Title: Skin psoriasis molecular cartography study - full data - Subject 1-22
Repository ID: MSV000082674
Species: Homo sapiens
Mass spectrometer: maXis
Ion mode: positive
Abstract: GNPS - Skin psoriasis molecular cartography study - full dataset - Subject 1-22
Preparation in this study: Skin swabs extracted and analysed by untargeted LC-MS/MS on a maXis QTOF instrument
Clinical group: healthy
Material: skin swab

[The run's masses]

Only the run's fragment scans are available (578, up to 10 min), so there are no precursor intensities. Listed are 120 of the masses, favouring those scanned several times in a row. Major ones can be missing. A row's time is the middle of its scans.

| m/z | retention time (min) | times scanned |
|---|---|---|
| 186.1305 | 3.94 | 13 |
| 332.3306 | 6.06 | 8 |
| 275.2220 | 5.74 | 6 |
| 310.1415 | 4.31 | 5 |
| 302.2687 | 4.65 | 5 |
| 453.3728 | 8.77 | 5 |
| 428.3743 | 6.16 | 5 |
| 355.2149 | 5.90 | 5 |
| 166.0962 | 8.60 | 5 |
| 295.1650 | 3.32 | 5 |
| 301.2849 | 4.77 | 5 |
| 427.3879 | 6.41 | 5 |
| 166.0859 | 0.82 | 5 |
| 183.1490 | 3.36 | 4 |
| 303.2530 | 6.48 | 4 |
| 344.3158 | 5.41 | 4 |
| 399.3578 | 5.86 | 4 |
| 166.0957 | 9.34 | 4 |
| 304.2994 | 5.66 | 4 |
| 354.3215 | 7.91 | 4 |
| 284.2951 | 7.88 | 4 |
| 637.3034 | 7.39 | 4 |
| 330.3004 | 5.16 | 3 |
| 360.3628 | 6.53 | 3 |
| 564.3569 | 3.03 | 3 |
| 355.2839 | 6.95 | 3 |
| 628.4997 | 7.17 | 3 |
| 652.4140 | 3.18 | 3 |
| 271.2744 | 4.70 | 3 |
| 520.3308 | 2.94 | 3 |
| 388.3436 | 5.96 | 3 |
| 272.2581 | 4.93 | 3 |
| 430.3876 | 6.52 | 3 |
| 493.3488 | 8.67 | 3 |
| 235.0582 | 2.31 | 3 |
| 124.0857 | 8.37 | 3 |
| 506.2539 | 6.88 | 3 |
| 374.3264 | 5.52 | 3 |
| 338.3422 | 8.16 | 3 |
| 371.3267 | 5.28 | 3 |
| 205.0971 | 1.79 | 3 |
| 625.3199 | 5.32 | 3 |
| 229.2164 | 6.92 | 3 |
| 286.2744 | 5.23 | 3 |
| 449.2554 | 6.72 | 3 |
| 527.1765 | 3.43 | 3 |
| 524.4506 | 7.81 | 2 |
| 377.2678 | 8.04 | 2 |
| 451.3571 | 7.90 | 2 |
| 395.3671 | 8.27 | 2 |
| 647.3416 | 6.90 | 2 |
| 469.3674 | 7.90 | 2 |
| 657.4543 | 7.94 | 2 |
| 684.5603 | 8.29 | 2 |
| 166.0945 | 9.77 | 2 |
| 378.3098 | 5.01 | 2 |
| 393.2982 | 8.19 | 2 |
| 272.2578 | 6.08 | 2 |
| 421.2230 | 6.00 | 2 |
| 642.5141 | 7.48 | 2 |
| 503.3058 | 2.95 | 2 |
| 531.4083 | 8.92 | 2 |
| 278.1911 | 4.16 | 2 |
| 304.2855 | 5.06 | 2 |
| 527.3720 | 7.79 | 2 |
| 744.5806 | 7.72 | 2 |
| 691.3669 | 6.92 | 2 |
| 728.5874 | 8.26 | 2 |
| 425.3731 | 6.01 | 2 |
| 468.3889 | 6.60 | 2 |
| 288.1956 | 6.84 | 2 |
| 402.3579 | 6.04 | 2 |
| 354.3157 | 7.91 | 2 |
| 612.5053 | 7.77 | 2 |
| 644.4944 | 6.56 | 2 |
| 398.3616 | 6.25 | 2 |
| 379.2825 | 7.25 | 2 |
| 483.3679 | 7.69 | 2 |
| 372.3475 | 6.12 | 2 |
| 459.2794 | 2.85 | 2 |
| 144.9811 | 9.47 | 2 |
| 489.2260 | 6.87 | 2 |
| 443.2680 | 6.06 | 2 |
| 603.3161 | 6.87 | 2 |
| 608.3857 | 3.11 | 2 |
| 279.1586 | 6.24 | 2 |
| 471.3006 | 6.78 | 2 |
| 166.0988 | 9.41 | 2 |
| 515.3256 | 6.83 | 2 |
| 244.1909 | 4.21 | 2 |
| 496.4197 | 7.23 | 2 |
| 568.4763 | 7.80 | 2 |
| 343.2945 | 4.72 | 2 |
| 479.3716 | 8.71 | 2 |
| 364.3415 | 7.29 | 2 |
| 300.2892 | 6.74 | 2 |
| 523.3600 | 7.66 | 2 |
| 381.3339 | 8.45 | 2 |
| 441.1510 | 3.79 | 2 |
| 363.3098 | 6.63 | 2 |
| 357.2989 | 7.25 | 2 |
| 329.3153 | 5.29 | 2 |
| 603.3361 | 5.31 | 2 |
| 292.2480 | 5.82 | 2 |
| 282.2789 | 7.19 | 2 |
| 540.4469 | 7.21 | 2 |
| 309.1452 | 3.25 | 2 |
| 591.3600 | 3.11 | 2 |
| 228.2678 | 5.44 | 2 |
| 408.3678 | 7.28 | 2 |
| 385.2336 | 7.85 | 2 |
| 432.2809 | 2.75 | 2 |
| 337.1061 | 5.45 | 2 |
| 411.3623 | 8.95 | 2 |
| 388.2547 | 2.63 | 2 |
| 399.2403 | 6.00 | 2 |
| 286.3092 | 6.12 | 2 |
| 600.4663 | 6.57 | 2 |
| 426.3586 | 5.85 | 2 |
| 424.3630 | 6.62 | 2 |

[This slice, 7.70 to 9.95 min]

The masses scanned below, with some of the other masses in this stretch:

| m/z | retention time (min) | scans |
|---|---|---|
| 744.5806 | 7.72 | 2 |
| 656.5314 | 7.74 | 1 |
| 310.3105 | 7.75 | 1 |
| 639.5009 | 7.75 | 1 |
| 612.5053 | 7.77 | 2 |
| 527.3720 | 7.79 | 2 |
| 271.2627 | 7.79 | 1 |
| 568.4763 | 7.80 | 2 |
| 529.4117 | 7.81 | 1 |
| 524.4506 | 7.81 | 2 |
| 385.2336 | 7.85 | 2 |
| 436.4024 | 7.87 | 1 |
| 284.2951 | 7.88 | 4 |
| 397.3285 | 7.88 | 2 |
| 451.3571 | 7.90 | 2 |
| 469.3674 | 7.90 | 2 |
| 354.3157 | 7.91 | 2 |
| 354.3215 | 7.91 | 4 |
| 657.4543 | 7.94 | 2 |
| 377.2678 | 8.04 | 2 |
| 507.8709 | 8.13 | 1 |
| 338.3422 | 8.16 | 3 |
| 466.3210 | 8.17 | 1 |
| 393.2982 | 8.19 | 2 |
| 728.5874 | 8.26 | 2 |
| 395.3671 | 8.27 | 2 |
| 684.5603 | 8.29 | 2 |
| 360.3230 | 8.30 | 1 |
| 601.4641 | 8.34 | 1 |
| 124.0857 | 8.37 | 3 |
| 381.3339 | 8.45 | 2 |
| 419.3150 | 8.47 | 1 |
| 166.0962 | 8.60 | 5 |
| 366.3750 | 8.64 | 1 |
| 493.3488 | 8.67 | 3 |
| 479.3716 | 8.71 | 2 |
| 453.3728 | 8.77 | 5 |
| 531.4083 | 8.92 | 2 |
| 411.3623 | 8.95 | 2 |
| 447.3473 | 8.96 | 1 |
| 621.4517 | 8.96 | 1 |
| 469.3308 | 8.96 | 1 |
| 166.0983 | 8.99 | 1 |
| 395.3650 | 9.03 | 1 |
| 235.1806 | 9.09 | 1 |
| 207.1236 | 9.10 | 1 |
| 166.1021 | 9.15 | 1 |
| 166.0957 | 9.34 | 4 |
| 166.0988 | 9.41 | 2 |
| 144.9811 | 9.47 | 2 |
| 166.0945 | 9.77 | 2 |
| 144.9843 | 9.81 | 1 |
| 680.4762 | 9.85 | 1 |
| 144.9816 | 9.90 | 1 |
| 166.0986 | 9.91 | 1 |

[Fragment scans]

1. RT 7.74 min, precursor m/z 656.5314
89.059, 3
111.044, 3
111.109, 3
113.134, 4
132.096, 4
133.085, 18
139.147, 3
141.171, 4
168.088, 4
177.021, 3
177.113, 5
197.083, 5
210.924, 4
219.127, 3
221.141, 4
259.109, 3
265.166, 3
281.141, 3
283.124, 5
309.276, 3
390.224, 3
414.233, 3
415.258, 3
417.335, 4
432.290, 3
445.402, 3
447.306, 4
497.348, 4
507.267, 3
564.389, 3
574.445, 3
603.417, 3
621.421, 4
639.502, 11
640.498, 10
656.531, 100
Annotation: Tentative composition C34H74NO10+.

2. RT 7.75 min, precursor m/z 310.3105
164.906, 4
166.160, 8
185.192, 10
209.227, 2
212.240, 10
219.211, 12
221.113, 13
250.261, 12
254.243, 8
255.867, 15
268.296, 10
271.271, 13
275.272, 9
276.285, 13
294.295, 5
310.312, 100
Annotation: Tentative composition C20H40NO+. A better scan would help confirm this.

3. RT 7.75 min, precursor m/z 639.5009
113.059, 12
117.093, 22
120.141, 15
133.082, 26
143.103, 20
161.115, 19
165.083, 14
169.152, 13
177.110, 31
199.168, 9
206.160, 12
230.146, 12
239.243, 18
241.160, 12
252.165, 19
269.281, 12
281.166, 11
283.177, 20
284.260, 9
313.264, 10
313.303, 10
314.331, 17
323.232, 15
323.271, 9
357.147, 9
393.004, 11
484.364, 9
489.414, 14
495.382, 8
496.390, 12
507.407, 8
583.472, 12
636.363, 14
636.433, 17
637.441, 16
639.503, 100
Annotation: Tentative composition C34H71O10+. Another ion of the same compound would help confirm this. Some main peaks are unassigned, so the spectrum may be mixed.

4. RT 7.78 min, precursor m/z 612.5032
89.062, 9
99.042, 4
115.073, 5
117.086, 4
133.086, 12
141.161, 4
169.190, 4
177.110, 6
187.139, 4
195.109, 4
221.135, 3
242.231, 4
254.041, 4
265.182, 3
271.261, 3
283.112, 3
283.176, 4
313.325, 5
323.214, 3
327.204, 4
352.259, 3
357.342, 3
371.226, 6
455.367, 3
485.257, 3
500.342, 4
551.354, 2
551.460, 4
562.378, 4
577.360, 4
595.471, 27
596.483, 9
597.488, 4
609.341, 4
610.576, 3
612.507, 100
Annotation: Likely formula C32H66O9 ([M+NH4]+, ion C32H70NO9+).

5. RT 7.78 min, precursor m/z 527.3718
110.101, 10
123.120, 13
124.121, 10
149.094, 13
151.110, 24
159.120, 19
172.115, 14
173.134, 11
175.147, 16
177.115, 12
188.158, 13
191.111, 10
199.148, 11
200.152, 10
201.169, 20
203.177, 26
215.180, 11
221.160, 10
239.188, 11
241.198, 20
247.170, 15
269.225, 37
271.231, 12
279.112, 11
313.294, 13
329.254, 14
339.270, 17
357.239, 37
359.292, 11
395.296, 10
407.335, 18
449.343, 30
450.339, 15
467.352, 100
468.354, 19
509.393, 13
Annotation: Ion formula C33H51O5+; adduct and structure open. A better scan would help confirm this.

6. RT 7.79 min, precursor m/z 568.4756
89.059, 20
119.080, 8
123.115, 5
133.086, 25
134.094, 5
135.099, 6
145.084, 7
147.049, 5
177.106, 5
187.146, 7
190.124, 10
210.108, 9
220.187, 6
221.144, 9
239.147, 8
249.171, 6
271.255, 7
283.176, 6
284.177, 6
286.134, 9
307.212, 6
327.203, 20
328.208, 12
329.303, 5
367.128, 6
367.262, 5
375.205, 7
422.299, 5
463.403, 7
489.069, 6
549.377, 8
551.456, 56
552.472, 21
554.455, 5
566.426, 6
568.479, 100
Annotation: Tentative composition C30H66NO8+. Confidence 0.58.
Peak formulas, by exact mass:
m/z 568.479 C30H66NO8+ (precursor)
m/z 551.456 C30H63O8+ loss of NH3
m/z 463.403 C29H53NO3+•
m/z 327.203 C14H31O8+
m/z 307.212 C15H31O6+
m/z 283.176 C12H27O7+
m/z 249.171 C15H23NO2+•
m/z 190.124 C12H16NO+
Candidates for C30H62O8 [M+NH4]+, with the chance of each:
0.38 CCCCCCCCCCCCCCCCOCCOCCOCCOCCOCCOCCOCCO
0.62 none of these

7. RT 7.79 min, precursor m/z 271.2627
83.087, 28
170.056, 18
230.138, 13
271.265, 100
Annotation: Ion formula C17H35O2+; adduct and structure open.

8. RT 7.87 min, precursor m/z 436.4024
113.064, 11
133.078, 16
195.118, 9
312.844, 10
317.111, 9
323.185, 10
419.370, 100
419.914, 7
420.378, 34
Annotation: Likely formula C24H50O5 ([M+NH4]+, ion C24H54NO5+). A better scan would help confirm this. Confidence 0.80.
Peak formulas, by exact mass:
m/z 419.370 C24H51O5+ loss of NH3
Candidates for C24H50O5 [M+NH4]+, with the chance of each:
0.36 2-[2-[2-(2-hexadecoxyethoxy)ethoxy]ethoxy]ethanol, CCCCCCCCCCCCCCCCOCCOCCOCCOCCO
0.64 none of these

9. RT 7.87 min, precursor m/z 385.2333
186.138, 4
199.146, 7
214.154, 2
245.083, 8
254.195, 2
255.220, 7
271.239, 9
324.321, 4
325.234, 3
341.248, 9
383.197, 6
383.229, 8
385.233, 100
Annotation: Tentative composition C22H34NaO4+. A better scan would help confirm this.

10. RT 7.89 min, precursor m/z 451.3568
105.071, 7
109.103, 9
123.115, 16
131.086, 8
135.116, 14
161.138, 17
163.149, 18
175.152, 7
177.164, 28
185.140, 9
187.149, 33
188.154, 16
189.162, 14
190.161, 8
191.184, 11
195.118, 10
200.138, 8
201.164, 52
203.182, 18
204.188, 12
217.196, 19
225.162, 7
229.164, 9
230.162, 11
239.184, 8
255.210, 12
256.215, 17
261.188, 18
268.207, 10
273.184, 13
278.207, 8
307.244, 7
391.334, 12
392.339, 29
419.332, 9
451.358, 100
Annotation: Ion formula C31H47O2+; adduct and structure open.

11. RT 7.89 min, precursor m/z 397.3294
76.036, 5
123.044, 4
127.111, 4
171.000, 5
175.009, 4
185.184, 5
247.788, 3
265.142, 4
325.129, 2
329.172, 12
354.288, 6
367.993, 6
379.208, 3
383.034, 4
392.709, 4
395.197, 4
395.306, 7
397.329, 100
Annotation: Ion formula C22H46NaO4+; adduct and structure open. Another ion of the same compound would help confirm this.

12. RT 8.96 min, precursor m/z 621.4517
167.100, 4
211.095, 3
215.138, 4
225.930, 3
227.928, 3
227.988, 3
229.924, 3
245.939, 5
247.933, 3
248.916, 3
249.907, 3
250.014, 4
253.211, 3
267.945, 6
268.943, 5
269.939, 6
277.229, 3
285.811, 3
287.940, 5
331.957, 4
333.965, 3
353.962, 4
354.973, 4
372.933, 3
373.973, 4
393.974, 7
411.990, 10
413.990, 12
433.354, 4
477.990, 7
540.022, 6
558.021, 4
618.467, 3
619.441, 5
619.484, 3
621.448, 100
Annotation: Tentative composition C38H62NaO5+. Another ion of the same compound would help confirm this.

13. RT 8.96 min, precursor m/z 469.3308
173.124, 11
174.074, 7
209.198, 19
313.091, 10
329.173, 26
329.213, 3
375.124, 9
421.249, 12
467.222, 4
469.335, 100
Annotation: Tentative composition C30H45O4+.

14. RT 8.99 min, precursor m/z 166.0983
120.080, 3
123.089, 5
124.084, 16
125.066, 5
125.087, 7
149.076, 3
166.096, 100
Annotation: Tentative composition C8H12N3O+. A better scan would help confirm this.

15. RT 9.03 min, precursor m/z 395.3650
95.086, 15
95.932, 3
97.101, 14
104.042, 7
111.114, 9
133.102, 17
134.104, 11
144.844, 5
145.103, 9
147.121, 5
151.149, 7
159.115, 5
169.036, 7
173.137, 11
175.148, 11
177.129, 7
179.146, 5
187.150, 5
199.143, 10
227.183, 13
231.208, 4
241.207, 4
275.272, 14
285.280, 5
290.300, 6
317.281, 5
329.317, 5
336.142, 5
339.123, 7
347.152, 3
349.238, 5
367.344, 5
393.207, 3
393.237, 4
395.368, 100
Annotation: Tentative composition C27H48Na+. A better scan would help confirm this.

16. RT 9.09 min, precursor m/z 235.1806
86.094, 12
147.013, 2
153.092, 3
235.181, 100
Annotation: Likely formula C14H22N2O ([M+H]+, ion C14H23N2O+).

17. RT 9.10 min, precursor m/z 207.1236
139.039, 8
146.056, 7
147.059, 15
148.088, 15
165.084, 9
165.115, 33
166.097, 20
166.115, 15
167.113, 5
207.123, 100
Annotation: Tentative composition C10H15N4O+.

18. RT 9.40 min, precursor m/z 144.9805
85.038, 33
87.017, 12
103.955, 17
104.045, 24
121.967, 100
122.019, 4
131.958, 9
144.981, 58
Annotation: Tentative composition C2H7ClO3P+. A better scan would help confirm this. Some main peaks are unassigned, so the spectrum may be mixed.

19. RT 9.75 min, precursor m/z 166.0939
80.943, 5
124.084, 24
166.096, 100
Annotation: Tentative composition C6H13N3NaO+. A better scan would help confirm this. Confidence 0.64.
Peak formulas, by exact mass:
m/z 166.096 C6H13N3NaO+ (precursor)
m/z 124.084 C4H11N3Na+ loss of C2H2O

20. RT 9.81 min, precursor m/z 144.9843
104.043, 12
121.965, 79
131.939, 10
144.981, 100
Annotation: Likely inorganic or metal-containing ion. A better scan would help confirm this. Confidence 0.64.

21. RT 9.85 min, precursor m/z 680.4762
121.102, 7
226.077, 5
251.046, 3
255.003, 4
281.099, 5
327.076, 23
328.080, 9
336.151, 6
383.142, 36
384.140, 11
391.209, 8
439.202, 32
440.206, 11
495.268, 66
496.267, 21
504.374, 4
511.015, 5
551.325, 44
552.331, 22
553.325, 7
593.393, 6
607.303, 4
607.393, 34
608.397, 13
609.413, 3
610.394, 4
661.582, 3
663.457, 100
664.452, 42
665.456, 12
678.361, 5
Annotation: Tentative composition C42H67NO4P+. Confidence 0.86. Likely class: Organic phosphoric acids and derivatives.
Peak formulas, by exact mass:
m/z 664.452 C41H63NO4P+ loss of CH4
m/z 663.457 C42H64O4P+ loss of NH3
m/z 607.393 C38H56O4P+ loss of C4H11N
m/z 551.325 C34H48O4P+
m/z 495.268 C30H40O4P+
m/z 439.202 C26H32O4P+
m/z 383.142 C22H24O4P+
m/z 327.076 C18H16O4P+
m/z 121.102 C9H13+

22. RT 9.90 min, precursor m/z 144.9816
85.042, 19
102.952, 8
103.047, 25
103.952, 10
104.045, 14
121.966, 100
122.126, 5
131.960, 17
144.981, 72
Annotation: Tentative composition C2H7ClO3P+. A better scan would help confirm this. Some main peaks are unassigned, so the spectrum may be mixed.

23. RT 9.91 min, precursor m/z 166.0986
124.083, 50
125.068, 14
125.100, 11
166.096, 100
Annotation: Tentative composition C8H12N3O+. A better scan would help confirm this.

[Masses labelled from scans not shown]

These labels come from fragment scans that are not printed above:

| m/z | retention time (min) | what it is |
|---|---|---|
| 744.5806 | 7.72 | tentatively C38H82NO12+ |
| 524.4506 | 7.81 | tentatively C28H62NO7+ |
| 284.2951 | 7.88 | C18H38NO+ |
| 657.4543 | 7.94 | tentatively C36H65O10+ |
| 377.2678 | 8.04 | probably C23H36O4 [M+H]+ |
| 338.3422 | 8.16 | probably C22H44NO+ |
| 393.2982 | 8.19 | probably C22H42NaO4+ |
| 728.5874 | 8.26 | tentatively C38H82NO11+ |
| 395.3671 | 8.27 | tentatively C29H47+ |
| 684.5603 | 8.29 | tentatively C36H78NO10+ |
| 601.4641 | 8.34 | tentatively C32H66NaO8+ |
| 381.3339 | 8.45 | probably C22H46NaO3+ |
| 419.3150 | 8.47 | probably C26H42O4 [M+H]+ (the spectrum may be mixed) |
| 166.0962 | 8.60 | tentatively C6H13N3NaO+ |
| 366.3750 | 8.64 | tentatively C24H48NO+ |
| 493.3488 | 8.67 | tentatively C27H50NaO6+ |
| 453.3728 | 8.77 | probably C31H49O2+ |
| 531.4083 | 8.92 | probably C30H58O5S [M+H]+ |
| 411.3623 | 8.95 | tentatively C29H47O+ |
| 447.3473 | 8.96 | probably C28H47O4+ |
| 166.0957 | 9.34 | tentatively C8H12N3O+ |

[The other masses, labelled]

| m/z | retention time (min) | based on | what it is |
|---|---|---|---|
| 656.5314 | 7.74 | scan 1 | tentatively C34H74NO10+ |
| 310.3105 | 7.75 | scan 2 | tentatively C20H40NO+ |
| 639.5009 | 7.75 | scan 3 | tentatively C34H71O10+ (the spectrum may be mixed) |
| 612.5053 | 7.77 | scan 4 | probably C32H66O9 [M+NH4]+ |
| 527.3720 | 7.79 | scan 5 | probably C33H51O5+ |
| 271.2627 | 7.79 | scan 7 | probably C17H35O2+ |
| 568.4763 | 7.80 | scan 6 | tentatively C30H66NO8+ |
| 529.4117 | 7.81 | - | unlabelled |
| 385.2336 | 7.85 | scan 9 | tentatively C22H34NaO4+ |
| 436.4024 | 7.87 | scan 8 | probably C24H50O5 [M+NH4]+ |
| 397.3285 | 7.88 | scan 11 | probably C22H46NaO4+ |
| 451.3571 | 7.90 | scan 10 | probably C31H47O2+ |
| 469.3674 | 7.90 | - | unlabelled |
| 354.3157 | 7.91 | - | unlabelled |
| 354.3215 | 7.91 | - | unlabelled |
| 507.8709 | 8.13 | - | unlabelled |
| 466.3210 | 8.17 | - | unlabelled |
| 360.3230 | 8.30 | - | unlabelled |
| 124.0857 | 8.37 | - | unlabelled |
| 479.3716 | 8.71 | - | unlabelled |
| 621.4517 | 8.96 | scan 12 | tentatively C38H62NaO5+ |
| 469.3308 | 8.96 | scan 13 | tentatively C30H45O4+ |
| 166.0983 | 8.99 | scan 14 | tentatively C8H12N3O+ |
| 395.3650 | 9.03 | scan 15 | tentatively C27H48Na+ |
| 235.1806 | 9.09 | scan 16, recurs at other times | probably C14H22N2O [M+H]+ (perhaps background, or a peak's tail) |
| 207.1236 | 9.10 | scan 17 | tentatively C10H15N4O+ |
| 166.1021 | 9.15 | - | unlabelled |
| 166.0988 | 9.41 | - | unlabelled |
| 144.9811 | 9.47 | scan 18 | tentatively C2H7ClO3P+ (the spectrum may be mixed) |
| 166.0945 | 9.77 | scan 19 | tentatively C6H13N3NaO+ |
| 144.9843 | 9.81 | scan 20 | probably an inorganic or metal-containing ion |
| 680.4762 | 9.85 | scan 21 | tentatively C42H67NO4P+ |
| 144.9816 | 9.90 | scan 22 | tentatively C2H7ClO3P+ (the spectrum may be mixed) |
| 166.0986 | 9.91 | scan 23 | tentatively C8H12N3O+ |